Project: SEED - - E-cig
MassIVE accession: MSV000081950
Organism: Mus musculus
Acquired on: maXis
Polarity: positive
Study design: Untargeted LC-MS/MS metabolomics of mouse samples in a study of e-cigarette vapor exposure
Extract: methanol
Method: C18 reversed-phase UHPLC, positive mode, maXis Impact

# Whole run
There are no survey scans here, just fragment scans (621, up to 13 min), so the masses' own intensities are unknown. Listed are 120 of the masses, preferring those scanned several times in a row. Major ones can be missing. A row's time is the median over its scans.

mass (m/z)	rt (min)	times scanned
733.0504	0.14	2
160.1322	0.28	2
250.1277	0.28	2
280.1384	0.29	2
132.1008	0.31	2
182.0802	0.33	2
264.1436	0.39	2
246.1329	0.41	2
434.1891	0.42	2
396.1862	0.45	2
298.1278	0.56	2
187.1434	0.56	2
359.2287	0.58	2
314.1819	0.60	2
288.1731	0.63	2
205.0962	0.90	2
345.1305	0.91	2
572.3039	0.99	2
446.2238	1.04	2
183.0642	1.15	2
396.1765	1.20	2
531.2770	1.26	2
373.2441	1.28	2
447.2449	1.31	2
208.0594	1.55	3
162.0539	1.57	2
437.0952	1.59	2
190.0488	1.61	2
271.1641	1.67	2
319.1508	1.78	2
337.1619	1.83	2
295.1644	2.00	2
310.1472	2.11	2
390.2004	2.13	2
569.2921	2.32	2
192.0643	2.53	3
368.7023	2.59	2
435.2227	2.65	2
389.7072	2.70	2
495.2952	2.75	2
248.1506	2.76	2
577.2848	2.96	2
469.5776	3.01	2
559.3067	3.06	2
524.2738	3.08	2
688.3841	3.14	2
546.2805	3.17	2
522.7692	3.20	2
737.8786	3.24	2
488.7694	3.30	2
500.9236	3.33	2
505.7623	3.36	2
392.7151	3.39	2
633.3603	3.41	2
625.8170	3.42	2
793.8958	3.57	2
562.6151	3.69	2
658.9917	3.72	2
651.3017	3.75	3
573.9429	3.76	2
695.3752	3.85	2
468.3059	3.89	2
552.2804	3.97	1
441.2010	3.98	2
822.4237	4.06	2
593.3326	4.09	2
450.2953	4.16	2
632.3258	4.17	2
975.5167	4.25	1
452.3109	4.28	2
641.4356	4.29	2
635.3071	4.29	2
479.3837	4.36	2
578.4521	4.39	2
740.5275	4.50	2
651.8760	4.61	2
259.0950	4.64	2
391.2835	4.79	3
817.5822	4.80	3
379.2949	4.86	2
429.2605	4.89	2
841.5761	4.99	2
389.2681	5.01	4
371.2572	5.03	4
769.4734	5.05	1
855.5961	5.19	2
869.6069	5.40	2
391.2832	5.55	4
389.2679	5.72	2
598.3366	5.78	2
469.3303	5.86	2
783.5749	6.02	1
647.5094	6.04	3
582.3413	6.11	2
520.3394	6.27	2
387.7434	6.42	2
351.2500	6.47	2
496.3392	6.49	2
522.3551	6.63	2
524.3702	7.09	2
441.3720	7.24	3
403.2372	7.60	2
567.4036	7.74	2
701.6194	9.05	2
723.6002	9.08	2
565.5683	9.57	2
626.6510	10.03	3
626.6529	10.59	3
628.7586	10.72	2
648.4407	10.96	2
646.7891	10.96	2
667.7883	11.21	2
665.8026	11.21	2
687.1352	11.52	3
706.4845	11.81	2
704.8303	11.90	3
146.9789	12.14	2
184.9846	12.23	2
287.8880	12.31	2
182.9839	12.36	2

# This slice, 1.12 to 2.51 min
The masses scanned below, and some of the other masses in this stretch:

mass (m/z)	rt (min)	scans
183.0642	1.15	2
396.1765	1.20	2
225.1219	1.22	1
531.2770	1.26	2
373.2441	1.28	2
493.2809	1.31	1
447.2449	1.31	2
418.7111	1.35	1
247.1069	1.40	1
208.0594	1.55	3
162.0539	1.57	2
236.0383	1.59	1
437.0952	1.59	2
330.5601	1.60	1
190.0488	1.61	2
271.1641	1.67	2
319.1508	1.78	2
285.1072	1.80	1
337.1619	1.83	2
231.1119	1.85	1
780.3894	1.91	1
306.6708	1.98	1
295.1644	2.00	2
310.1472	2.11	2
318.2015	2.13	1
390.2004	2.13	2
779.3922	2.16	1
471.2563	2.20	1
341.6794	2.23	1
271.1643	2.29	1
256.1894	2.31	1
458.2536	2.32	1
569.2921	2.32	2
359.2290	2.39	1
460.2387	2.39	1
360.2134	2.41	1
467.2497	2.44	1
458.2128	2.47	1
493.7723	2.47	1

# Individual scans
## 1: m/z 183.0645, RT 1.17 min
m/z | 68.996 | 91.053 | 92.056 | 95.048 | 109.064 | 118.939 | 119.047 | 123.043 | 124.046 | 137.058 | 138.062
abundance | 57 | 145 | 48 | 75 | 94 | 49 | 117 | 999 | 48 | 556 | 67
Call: Likely formula C9H10O4 ([M+H]+, ion C9H11O4+). (p = 0.99). Class: Phenylpropanoic acids.
Assigned peaks:
  68.996 C3HO2+ loss of C6H10O2
  91.053 C7H7+ loss of C2H4O4
  95.048 C6H7O+ loss of C3H4O3
  109.064 C7H9O+ loss of C2H2O3
  119.047 C8H7O+ loss of CH2O2 + H2O
  123.043 C7H7O2+ loss of C2H4O2
  137.058 C8H9O2+ loss of CH2O2
Chance of each structure for C9H10O4 [M+H]+:
  3,5-Dihydroxyphenylpropionoic acid, O=C(O)CCc1cc(O)cc(O)c1 (29%)
  O=C(O)CCC1=CC(=O)C(O)C=C1 (in silico) (3%)
  Hydroxyphenyllactic acid, O=C(O)C(O)Cc1ccc(O)cc1 (3%)
  something else (65%)

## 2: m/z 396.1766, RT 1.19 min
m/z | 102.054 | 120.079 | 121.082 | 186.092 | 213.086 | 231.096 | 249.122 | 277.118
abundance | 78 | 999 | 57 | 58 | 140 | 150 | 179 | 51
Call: [M+H]+ of C18H25N3O7; a weak lead is Phe-Glu-Thr, CC(O)C(NC(=O)C(CCC(=O)O)NC(=O)C(N)Cc1ccccc1)C(=O)O or something close to it. (p = 0.52).
Assigned peaks:
  102.054 C4H8NO2+
  120.079 C8H10N+
  213.086 C9H13N2O4+ loss of C9H13NO3
  231.096 C9H15N2O5+ loss of C9H11NO2
  249.122 C13H17N2O3+ loss of C5H9NO4
  277.118 C14H17N2O4+ loss of C4H9NO3
Chance of each structure for C18H25N3O7 [M+H]+:
  Phe-Glu-Thr, CC(O)C(NC(=O)C(CCC(=O)O)NC(=O)C(N)Cc1ccccc1)C(=O)O (40%)
  Glu-Phe-Thr, CC(O)C(NC(=O)C(Cc1ccccc1)NC(=O)C(N)CCC(=O)O)C(=O)O (20%)
  something else (40%)

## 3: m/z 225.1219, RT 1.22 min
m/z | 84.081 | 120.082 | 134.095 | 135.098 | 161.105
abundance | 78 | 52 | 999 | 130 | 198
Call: Ion formula probably C11H17N2O3+. (p = 0.63).
Assigned peaks:
  84.081 C5H10N+ loss of C6H7NO3
  134.095 C9H12N+ loss of C2H5NO3
  161.105 C10H13N2+ loss of CH2O2 + H2O

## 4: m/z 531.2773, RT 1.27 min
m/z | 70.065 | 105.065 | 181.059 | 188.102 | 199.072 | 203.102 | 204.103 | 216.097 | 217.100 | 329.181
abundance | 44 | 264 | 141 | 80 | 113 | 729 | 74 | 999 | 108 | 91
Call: Likely formula C22H38N6O9 ([M+H]+, ion C22H39N6O9+). (p = 0.98). Class: Polypeptides.
Assigned peaks:
  70.065 C4H8N+
  105.065 C3H9N2O2+
  181.059 C8H9N2O3+
  188.102 C7H14N3O3+
  199.072 C9H7N6+
  216.097 C8H14N3O4+

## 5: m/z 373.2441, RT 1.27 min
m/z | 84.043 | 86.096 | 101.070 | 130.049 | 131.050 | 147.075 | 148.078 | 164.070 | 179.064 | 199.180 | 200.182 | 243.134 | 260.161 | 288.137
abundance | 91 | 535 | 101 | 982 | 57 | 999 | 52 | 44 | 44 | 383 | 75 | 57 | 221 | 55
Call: Likely formula C17H32N4O5 ([M+H]+, ion C17H33N4O5+). (p = 1.00). Class: Polypeptides.
Assigned peaks:
  84.043 C4H6NO+
  86.096 C5H12N+
  101.070 C4H9N2O+
  130.049 C5H8NO3+
  147.075 C5H11N2O3+
  164.070 C9H10NO2+
  179.064 C5H11N2O5+ loss of C12H22N2
  199.180 C11H23N2O+ loss of C6H10N2O4
  260.161 C16H22NO2+
Chance of each structure for C17H32N4O5 [M+H]+:
  Leu-Leu-Gln, CC(C)CC(N)C(=O)NC(CC(C)C)C(=O)NC(CCC(N)=O)C(=O)O (12%)
  Ile-Ile-Gln, CCC(C)C(N)C(=O)NC(C(=O)NC(CCC(N)=O)C(=O)O)C(C)CC (9%)
  Leu-Ile-Gln, CCC(C)C(NC(=O)C(N)CC(C)C)C(=O)NC(CCC(N)=O)C(=O)O (8%)
  Ile-Leu-Gln, CCC(C)C(N)C(=O)NC(CC(C)C)C(=O)NC(CCC(N)=O)C(=O)O (7%)
  something else (64%)

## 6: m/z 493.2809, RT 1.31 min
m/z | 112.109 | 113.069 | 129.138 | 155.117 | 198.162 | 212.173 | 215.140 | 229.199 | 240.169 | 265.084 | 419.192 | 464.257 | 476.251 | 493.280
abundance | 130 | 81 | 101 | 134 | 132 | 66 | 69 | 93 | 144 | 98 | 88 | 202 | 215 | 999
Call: [M+H]+ of C28H36N4O4; a weak lead is O=C1C2c3cc(ccc3OC2c2ccc(O)cc2)C2CC(O)=NCCCN1CCCCNCCCN2 or something close to it. (p = 0.52).
Assigned peaks:
  113.069 C5H9N2O+
  129.138 C7H17N2+
  155.117 C8H15N2O+
  212.173 C11H22N3O+
  215.140 C15H19O+
  229.199 C11H25N4O+
  240.169 C12H22N3O2+
  265.084 C17H13O3+
  419.192 C25H27N2O4+ loss of C3H10N2
  476.251 C28H34N3O4+ loss of NH3
  493.280 C28H37N4O4+ precursor
Chance of each structure for C28H36N4O4 [M+H]+:
  O=C1C2c3cc(ccc3OC2c2ccc(O)cc2)C2CC(O)=NCCCN1CCCCNCCCN2 (42%)
  O=C1CC2NCCCNCCCCN(CCCN1)C(=O)C1c3c(cccc32)OC1c1ccc(O)cc1 (13%)
  O=C1CC2NCCCNCCCCN(CCCN1)C(=O)C=Cc1ccc(O)c(c1)Oc1ccc2cc1 (6%)
  something else (39%)

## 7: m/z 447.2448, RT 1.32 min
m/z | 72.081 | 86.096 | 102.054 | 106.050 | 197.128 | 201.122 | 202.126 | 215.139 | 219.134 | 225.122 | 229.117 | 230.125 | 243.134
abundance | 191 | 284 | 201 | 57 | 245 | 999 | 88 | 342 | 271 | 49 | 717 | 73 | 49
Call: Likely formula C19H34N4O8 ([M+H]+, ion C19H35N4O8+). (p = 0.98). Class: Polypeptides.
Assigned peaks:
  72.081 C4H10N+
  86.096 C5H12N+
  102.054 C4H8NO2+
  106.050 C3H8NO3+
  197.128 C10H17N2O2+
  201.122 C9H17N2O3+
  215.139 C10H19N2O3+
  219.134 C9H19N2O4+
  225.122 C11H17N2O3+
  229.117 C10H17N2O4+
Chance of each structure for C19H34N4O8 [M+H]+:
  CC(C)CC(NC(=O)C(CCC(=O)O)NC(=O)C(N)C(C)C)C(=O)NC(CO)C(=O)O (in silico) (12%)
  CCC(C)C(NC(=O)C(CCC(=O)O)NC(=O)C(N)C(C)C)C(=O)NC(CO)C(=O)O (in silico) (5%)
  something else (83%)

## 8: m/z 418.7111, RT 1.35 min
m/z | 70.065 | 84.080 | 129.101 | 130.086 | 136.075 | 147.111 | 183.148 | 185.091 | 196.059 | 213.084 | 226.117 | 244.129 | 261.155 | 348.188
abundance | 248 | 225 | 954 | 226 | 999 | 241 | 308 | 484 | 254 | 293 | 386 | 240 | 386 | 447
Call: Low-mass fragments fit 147.111 C6H15N2O2+, 84.080 C5H10N+, 70.065 C4H8N+. Commonly read as 84.080 (lysine or pipecolate immonium), 70.065 (proline immonium), though other structures fit. No confident formula. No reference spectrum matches.

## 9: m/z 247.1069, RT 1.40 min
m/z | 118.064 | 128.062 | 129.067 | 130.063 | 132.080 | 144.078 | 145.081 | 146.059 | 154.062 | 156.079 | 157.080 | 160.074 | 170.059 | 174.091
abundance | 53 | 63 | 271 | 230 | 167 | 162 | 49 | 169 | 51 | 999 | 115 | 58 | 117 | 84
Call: Likely formula C13H14N2O3 ([M+H]+, ion C13H15N2O3+). (p = 0.99).
Assigned peaks:
  118.064 C8H8N+ loss of C5H7NO3
  129.067 C10H9+ loss of C3H6N2O3
  130.063 C9H8N+ loss of C4H7NO3
  132.080 C9H10N+ loss of C4H5NO3
  146.059 C9H8NO+ loss of C4H7NO2
  156.079 C11H10N+ loss of C2H5NO3
  160.074 C10H10NO+ loss of C3H5NO2
  170.059 C11H8NO+ loss of C2H7NO2
  174.091 C11H12NO+ loss of C2H3NO2
Chance of each structure for C13H14N2O3 [M+H]+:
  O=C(O)C1Cc2c([nH]c3ccccc23)C(CO)N1 (38%)
  3-(2-acetyl-1H-indol-3-yl)-2-aminopropanoic acid, CC(=O)c1[nH]c2ccccc2c1CC(N)C(=O)O (4%)
  3-(3-acetylindol-3-yl)-2-aminopropanoic acid, CC(=O)C1(CC(N)C(=O)O)C=Nc2ccccc21 (3%)
  something else (55%)

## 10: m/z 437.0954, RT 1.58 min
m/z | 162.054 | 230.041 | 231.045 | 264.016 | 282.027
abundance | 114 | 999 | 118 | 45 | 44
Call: Ion formula probably C20H18N2NaO8+. (p = 0.87).
Assigned peaks:
  162.054 C9H8NO2+

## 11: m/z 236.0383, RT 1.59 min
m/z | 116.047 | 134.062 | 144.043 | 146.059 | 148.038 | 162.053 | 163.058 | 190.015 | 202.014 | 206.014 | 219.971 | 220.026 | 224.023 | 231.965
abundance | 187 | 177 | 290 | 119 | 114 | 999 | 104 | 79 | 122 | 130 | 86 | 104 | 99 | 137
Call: Tentative formulas, best first: C8H11FNO4S+, score 0.21; C11H10NO3S+, score 0.08. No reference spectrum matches.

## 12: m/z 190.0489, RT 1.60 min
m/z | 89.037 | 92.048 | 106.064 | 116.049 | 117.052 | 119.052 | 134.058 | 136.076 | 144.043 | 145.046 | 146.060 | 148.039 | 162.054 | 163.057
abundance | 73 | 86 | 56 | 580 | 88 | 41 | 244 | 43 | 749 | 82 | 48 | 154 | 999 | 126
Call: Likely Kynurenic acid, O=C(O)c1cc(=O)c2ccccc2[nH]1 (C10H7NO3, [M+H]+). (p = 0.76). Class: Quinolines and derivatives.
Assigned peaks:
  89.037 C7H5+ loss of C3H3NO3
  92.048 C6H6N+ loss of C4H2O3
  106.064 C7H8N+ loss of C3O3
  116.049 C8H6N+ loss of C2H2O3
  134.058 C8H8NO+ loss of C2O2
  144.043 C9H6NO+ loss of CH2O2
  146.060 C9H8NO+ loss of CO2
  148.039 C8H6NO2+ loss of C2H2O
  162.054 C9H8NO2+ loss of CO
Chance of each structure for C10H7NO3 [M+H]+:
  Kynurenic acid, O=C(O)c1cc(=O)c2ccccc2[nH]1 (76%)
  8-hydroxy-2-quinolinecarboxylic acid, O=C(O)c1ccc2cccc(O)c2n1 (5%)
  something else (19%)

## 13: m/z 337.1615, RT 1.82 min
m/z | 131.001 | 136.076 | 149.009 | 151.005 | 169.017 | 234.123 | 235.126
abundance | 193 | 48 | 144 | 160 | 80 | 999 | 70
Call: Ion formula probably C14H21N6O4+. Another ion of the same compound would help confirm this. (p = 0.71).
Assigned peaks:
  136.076 C8H10NO+
  234.123 C12H16N3O2+ loss of C2H5N3O2

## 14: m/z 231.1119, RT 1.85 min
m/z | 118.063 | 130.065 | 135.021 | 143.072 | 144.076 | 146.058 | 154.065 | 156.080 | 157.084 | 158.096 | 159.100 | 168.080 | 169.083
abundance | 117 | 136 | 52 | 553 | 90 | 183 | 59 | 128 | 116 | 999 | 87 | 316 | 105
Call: Neutral formula C13H14N2O2 ([M+H]+); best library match Tetrahydroharman-3-carboxylic acid, SMILES c12[nH]c3ccccc3c1CC(C(=O)O)NC2C. Class: Harmala alkaloids.
Assigned peaks:
  118.063 C8H8N+ loss of C5H7NO2
  130.065 C9H8N+ indolylmethyl (quinolinium)
  146.058 C9H8NO+ loss of C4H7NO
  154.065 C11H8N+ loss of C2H7NO2
  156.080 C11H10N+ loss of C2H5NO2
  158.096 C11H12N+ loss of C2H3NO2
  168.080 C12H10N+ loss of CH5NO2

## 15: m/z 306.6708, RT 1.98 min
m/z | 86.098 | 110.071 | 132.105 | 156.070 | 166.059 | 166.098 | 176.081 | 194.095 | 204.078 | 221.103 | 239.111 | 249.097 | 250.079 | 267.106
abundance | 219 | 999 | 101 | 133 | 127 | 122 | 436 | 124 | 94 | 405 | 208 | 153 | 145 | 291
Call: No confident formula. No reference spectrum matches.

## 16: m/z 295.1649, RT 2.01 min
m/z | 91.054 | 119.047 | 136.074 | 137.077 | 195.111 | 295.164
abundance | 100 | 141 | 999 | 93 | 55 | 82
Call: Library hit: H-Tyr-Leu-OH; C15H22N2O4; [M+H]+; CC(C)CC(NC(=O)C(N)Cc1ccc(O)cc1)C(=O)O. Could also be H-Tyr-Ile-OH (CCC(C)C(NC(=O)C(N)Cc1ccc(O)cc1)C(=O)O). Compound class: Organic acids and derivatives > Carboxylic acids and derivatives.
Assigned peaks:
  91.054 C7H7+
  119.047 C8H7O+ loss of C7H16N2O3
  136.074 C8H10NO+ loss of C7H13NO3
  295.164 C15H23N2O4+ precursor

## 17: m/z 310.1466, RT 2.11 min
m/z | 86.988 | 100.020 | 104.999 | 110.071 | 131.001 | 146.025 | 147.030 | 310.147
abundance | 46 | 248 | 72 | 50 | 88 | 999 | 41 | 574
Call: Ion formula probably C16H24NO3S+. (p = 0.56).
Assigned peaks:
  86.988 C3H3OS+
  100.020 C4H6NS+
  104.999 C3H5O2S+
  146.025 C5H8NO2S+ loss of C11H16O
  310.147 C16H24NO3S+ precursor
Chance of each structure for C16H23NO3S [M+H]+:
  CCC(C)(C)c1ccc(OCC2NC(C(=O)O)CS2)cc1 (9%)
  Cc1ccc(C(C)(C)C)c(OCC2NC(C(=O)O)CS2)c1 (8%)
  something else (83%)

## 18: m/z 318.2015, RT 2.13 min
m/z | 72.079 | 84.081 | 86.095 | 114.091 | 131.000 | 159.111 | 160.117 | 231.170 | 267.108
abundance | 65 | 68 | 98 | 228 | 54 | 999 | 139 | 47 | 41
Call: Likely formula C14H27N3O5 ([M+H]+, ion C14H28N3O5+). (p = 0.97). Class: Carboxylic acids and derivatives.
Assigned peaks:
  72.079 C4H10N+
  84.081 C5H10N+
  86.095 C5H12N+
  114.091 C6H12NO+
  159.111 C7H15N2O2+ loss of C7H13NO3
  231.170 C11H23N2O3+ loss of C3H5NO2
Chance of each structure for C14H27N3O5 [M+H]+:
  Ser-Val-Leu, CC(C)CC(NC(=O)C(NC(=O)C(N)CO)C(C)C)C(=O)O (14%)
  Ser-Val-Ile, CCC(C)C(NC(=O)C(NC(=O)C(N)CO)C(C)C)C(=O)O (7%)
  something else (79%)

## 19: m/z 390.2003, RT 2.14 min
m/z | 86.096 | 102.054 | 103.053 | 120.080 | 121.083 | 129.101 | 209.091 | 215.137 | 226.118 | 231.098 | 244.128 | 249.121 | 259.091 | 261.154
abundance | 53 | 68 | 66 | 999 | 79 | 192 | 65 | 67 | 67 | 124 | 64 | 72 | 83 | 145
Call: Low-mass fragments fit 120.080 C8H10N+, 102.054 C4H8NO2+, 86.096 C5H12N+. Commonly read as 120.080 (phenylalanine immonium), though other structures fit. Tentative formulas, best first: C20H28N3O5+, score 0.22. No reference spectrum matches.

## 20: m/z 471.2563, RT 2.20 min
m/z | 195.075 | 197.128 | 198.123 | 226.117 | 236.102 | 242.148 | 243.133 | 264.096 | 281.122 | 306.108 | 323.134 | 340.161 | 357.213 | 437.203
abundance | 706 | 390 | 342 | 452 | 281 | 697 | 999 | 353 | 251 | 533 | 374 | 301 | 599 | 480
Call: Likely formula C20H34N6O7 ([M+H]+, ion C20H35N6O7+). (p = 0.85).
Assigned peaks:
  195.075 C9H11N2O3+
  197.128 C10H17N2O2+
  198.123 C9H16N3O2+
  226.117 C10H16N3O3+
  236.102 C11H14N3O3+
  242.148 C11H20N3O3+
  264.096 C12H14N3O4+
  281.122 C12H17N4O4+ loss of C8H18N2O3
Chance of each structure for C20H34N6O7 [M+H]+:
  CC(C)CC(NC(=O)C(CCC(N)=O)NC(=O)C1CCCN1C(=O)C(N)CC(N)=O)C(=O)O (in silico) (12%)
  CCC(C)C(NC(=O)C(CCC(N)=O)NC(=O)C1CCCN1C(=O)C(N)CC(N)=O)C(=O)O (in silico) (7%)
  something else (81%)

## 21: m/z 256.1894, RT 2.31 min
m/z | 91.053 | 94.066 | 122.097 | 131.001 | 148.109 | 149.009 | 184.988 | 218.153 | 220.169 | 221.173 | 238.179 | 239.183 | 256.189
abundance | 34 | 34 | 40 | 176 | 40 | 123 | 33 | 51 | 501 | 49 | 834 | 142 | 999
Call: Likely formula C14H25NO3 ([M+H]+, ion C14H26NO3+). (p = 0.85).
Assigned peaks:
  91.053 C7H7+
  94.066 C6H8N+ loss of C8H18O3
  122.097 C8H12N+ loss of C6H14O3
  220.169 C14H22NO+ loss of 2 H2O
  238.179 C14H24NO2+ loss of H2O
  256.189 C14H26NO3+ precursor

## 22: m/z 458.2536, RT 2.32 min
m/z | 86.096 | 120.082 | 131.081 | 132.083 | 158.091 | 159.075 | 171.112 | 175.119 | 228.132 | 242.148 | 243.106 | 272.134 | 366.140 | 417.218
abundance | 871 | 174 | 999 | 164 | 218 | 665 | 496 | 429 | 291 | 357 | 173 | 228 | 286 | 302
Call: Ion formula probably C23H40NO6S+. This spectrum alone may not be enough to confirm it.

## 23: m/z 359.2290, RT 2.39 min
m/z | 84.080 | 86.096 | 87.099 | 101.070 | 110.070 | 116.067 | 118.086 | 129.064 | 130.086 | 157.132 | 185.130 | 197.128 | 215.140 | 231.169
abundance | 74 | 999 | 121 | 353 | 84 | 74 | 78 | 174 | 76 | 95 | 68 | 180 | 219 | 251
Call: Likely formula C16H30N4O5 ([M+H]+, ion C16H31N4O5+). (p = 0.95).
Assigned peaks:
  84.080 C5H10N+
  86.096 C5H12N+
  101.070 C4H9N2O+
  110.070 C5H8N3+
  118.086 C5H12NO2+
  129.064 C5H9N2O2+
  130.086 C6H12NO2+
  157.132 C8H17N2O+
  185.130 C14H17+
  197.128 C10H17N2O2+ loss of C6H14N2O3
  231.169 C11H23N2O3+ loss of C5H8N2O2
Chance of each structure for C16H30N4O5 [M+H]+:
  Gln-Leu-Val, CC(C)CC(NC(=O)C(N)CCC(N)=O)C(=O)NC(C(=O)O)C(C)C (4%)
  CC(C)CC(NC(=O)C(C)NC(=O)CN)C(=O)NC(C(=O)O)C(C)C (in silico) (4%)
  Gln-Ile-Val, CCC(C)C(NC(=O)C(N)CCC(N)=O)C(=O)NC(C(=O)O)C(C)C (4%)
  something else (88%)

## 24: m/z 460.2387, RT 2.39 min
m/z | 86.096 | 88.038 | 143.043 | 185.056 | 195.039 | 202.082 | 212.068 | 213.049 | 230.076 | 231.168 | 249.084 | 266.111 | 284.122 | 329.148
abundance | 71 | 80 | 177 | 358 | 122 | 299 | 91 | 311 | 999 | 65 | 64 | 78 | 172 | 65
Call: Likely formula C19H33N5O8 ([M+H]+, ion C19H34N5O8+). (p = 0.97).
Assigned peaks:
  86.096 C5H12N+
  88.038 C3H6NO2+
  185.056 C7H9N2O4+
  195.039 C8H7N2O4+
  212.068 C13H10NO2+
  213.049 C8H9N2O5+
  230.076 C8H12N3O5+
  231.168 C11H23N2O3+
  249.084 C12H13N2O4+
  266.111 C12H16N3O4+ loss of C7H18N2O4
  284.122 C12H18N3O5+ loss of C7H16N2O3
  329.148 C18H21N2O4+

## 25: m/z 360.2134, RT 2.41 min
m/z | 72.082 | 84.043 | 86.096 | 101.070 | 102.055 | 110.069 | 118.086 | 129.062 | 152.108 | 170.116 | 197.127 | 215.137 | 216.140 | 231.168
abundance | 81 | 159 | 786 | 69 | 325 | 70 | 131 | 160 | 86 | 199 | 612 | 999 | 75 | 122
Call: [M+H]+ of C16H29N3O6; a weak lead is Glu-Ile-Val, CCC(C)C(NC(=O)C(N)CCC(=O)O)C(=O)NC(C(=O)O)C(C)C or something close to it. (p = 0.51). Class: Polypeptides.
Assigned peaks:
  84.043 C4H6NO+
  86.096 C5H12N+
  101.070 C4H9N2O+
  102.055 C4H8NO2+
  110.069 C5H8N3+
  118.086 C5H12NO2+
  170.116 C9H16NO2+ loss of C7H14N2O4
  197.127 C10H17N2O2+ loss of C6H13NO4
  215.137 C10H19N2O3+ loss of C6H11NO3
  231.168 C11H23N2O3+ loss of C5H7NO3
Chance of each structure for C16H29N3O6 [M+H]+:
  Glu-Ile-Val, CCC(C)C(NC(=O)C(N)CCC(=O)O)C(=O)NC(C(=O)O)C(C)C (34%)
  Glu-Leu-Val, CC(C)CC(NC(=O)C(N)CCC(=O)O)C(=O)NC(C(=O)O)C(C)C (9%)
  something else (57%)

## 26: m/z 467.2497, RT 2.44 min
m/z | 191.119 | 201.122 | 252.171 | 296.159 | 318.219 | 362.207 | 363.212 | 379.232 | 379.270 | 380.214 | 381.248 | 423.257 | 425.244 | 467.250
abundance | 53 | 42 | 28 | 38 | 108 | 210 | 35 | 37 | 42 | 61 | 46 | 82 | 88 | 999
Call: Ion formula probably C22H35N4O7+. (p = 0.58).
Assigned peaks:
  201.122 C9H17N2O3+
  252.171 C18H22N+
  362.207 C19H28N3O4+ loss of C3H7NO3
  379.232 C19H31N4O4+ loss of C3H4O3
  379.270 C20H35N4O3+ loss of C2O4
  380.214 C19H30N3O5+ loss of C3H5NO2
  381.248 C19H33N4O4+ loss of C3H2O3
  423.257 C21H35N4O5+ loss of CO2
  467.250 C22H35N4O7+ precursor
Chance of each structure for C22H34N4O7 [M+H]+:
  CC(=O)NC(CCCCN=c1ccn(CCCCC(NC(C)=O)C(=O)O)c(C)c1O)C(=O)O (23%)
  something else (77%)

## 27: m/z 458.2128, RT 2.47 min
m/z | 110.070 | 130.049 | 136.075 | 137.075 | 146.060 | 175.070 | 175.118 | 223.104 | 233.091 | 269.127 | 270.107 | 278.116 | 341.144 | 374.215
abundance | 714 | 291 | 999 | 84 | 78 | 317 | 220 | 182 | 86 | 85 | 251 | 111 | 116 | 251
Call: Low-mass fragments fit 130.049 C5H8NO3+. No confident formula. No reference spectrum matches.

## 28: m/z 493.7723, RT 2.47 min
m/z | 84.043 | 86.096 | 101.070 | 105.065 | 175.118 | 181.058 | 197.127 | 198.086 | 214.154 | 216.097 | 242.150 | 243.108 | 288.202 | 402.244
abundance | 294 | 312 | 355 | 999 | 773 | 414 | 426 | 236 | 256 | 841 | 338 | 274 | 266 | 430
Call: Low-mass fragments fit 101.070 C4H9N2O+, 86.096 C5H12N+. Commonly read as 86.096 (leucine or isoleucine immonium), though other structures fit. No confident formula. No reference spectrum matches.

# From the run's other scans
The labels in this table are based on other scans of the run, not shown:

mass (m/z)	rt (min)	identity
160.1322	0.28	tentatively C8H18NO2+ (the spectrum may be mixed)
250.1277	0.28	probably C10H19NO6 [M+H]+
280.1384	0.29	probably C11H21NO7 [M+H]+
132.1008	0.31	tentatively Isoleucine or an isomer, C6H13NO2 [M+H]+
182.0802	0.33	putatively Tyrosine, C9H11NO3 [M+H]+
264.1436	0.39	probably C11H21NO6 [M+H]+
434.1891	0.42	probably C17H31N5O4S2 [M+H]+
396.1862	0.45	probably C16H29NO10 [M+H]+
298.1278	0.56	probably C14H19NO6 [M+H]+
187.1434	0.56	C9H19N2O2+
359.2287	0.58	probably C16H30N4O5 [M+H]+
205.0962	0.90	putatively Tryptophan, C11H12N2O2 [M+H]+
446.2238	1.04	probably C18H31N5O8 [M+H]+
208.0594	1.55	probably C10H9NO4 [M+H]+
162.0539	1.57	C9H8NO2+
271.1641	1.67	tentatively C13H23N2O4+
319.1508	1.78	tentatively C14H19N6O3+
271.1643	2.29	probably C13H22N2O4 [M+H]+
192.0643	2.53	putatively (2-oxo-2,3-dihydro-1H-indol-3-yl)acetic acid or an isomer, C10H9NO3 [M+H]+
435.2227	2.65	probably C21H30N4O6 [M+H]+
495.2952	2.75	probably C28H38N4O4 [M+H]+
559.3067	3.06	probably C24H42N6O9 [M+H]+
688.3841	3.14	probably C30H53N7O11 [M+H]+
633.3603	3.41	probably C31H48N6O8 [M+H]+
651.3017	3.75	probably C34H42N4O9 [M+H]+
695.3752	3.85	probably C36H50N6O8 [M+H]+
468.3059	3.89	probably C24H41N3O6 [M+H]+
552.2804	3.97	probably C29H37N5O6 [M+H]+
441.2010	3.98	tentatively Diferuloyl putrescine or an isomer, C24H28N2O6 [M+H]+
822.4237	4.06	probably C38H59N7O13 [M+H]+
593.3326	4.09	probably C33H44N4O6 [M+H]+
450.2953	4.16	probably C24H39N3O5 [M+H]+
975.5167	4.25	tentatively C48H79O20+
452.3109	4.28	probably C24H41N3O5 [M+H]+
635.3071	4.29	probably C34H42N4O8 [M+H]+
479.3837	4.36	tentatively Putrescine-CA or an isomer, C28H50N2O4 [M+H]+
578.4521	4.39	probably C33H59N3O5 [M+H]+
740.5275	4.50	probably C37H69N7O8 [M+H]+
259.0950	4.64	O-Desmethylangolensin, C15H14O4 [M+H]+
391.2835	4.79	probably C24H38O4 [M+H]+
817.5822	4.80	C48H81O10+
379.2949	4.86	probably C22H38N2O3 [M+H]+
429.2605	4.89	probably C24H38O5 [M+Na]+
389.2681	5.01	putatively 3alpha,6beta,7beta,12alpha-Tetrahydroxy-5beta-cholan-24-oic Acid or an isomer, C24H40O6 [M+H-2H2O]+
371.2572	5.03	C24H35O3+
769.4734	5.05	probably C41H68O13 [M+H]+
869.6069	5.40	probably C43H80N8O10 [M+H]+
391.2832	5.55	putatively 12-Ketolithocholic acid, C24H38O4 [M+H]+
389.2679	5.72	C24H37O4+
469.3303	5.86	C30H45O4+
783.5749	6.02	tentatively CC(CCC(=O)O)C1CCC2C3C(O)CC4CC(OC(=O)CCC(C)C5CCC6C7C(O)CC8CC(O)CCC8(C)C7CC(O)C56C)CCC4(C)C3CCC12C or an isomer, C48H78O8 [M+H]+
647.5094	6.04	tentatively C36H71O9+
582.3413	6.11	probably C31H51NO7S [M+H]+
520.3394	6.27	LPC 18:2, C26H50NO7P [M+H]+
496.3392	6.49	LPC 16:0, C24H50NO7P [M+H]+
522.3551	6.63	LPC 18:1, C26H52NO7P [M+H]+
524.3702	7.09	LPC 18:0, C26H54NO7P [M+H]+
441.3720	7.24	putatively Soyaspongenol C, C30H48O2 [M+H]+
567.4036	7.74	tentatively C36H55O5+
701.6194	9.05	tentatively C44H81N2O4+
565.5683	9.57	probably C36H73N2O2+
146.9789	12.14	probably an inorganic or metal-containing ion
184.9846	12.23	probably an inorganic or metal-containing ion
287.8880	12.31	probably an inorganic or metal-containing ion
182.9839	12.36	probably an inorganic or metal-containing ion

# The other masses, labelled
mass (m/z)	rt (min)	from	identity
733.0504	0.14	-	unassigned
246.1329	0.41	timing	probably [M+H-H2O]+ of the molecule that gives 264.1436 (C11H21NO6)
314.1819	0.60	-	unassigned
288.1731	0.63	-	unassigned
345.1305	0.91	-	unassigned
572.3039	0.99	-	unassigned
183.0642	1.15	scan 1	probably C9H10O4 [M+H]+
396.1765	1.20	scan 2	tentatively Phe-Glu-Thr or an isomer, C18H25N3O7 [M+H]+
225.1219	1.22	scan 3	tentatively C11H17N2O3+
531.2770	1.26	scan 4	probably C22H38N6O9 [M+H]+
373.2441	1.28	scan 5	probably C17H32N4O5 [M+H]+
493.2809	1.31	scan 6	tentatively O=C1C2c3cc(ccc3OC2c2ccc(O)cc2)C2CC(O)=NCCCN1CCCCNCCCN2 or an isomer, C28H36N4O4 [M+H]+
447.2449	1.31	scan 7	probably C19H34N4O8 [M+H]+
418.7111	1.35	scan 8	unassigned
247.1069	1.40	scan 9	probably C13H14N2O3 [M+H]+
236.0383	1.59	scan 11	unassigned
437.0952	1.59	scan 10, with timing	probably [2M+Na]+ of the molecule that gives 208.0594 (C10H9NO4)
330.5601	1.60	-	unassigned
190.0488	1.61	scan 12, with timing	likely Kynurenic acid, C10H7NO3 [M+H]+, though it may just be [M+H-H2O]+ of the molecule that gives 208.0594 (C10H9NO4)
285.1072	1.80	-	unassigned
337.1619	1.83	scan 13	tentatively C14H21N6O4+
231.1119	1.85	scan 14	putatively Tetrahydroharman-3-carboxylic acid, C13H14N2O2 [M+H]+
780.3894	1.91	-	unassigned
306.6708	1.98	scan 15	unassigned
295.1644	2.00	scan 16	putatively H-Tyr-Leu-OH or an isomer, C15H22N2O4 [M+H]+
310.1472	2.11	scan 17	tentatively C16H24NO3S+
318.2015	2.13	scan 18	probably C14H27N3O5 [M+H]+
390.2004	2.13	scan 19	unassigned
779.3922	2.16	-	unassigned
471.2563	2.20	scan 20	probably C20H34N6O7 [M+H]+
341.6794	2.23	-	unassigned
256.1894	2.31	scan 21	probably C14H25NO3 [M+H]+
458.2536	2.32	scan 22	tentatively C23H40NO6S+
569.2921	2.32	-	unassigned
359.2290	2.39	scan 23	probably C16H30N4O5 [M+H]+
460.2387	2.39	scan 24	probably C19H33N5O8 [M+H]+
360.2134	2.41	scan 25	tentatively Glu-Ile-Val or an isomer, C16H29N3O6 [M+H]+
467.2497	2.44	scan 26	tentatively C22H35N4O7+
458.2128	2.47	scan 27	unassigned
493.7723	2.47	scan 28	unassigned
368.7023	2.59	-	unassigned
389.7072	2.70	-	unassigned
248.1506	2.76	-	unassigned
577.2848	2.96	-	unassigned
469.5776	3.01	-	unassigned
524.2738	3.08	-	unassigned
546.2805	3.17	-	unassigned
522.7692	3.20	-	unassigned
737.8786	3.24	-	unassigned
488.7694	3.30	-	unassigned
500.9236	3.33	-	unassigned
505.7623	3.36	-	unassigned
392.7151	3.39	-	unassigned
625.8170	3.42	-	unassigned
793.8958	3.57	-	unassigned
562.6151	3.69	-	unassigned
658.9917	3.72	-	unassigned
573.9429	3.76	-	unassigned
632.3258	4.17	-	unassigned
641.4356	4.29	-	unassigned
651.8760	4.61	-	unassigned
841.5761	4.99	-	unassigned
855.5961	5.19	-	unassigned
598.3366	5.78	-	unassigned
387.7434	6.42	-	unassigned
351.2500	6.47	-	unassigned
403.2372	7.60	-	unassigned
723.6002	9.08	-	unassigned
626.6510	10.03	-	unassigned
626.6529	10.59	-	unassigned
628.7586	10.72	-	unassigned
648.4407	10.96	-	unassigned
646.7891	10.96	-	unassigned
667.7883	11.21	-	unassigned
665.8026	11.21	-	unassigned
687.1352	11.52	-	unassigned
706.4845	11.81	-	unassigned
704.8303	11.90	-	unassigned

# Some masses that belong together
- At 0.39 min, 2 masses probably come from one molecule, C11H21NO6: 264.1436 [M+H]+ and 246.1329 [M+H-H2O]+.
- At 1.55 min, 2 masses probably come from one molecule, C10H9NO4: 208.0594 [M+H]+ and 437.0952 [2M+Na]+.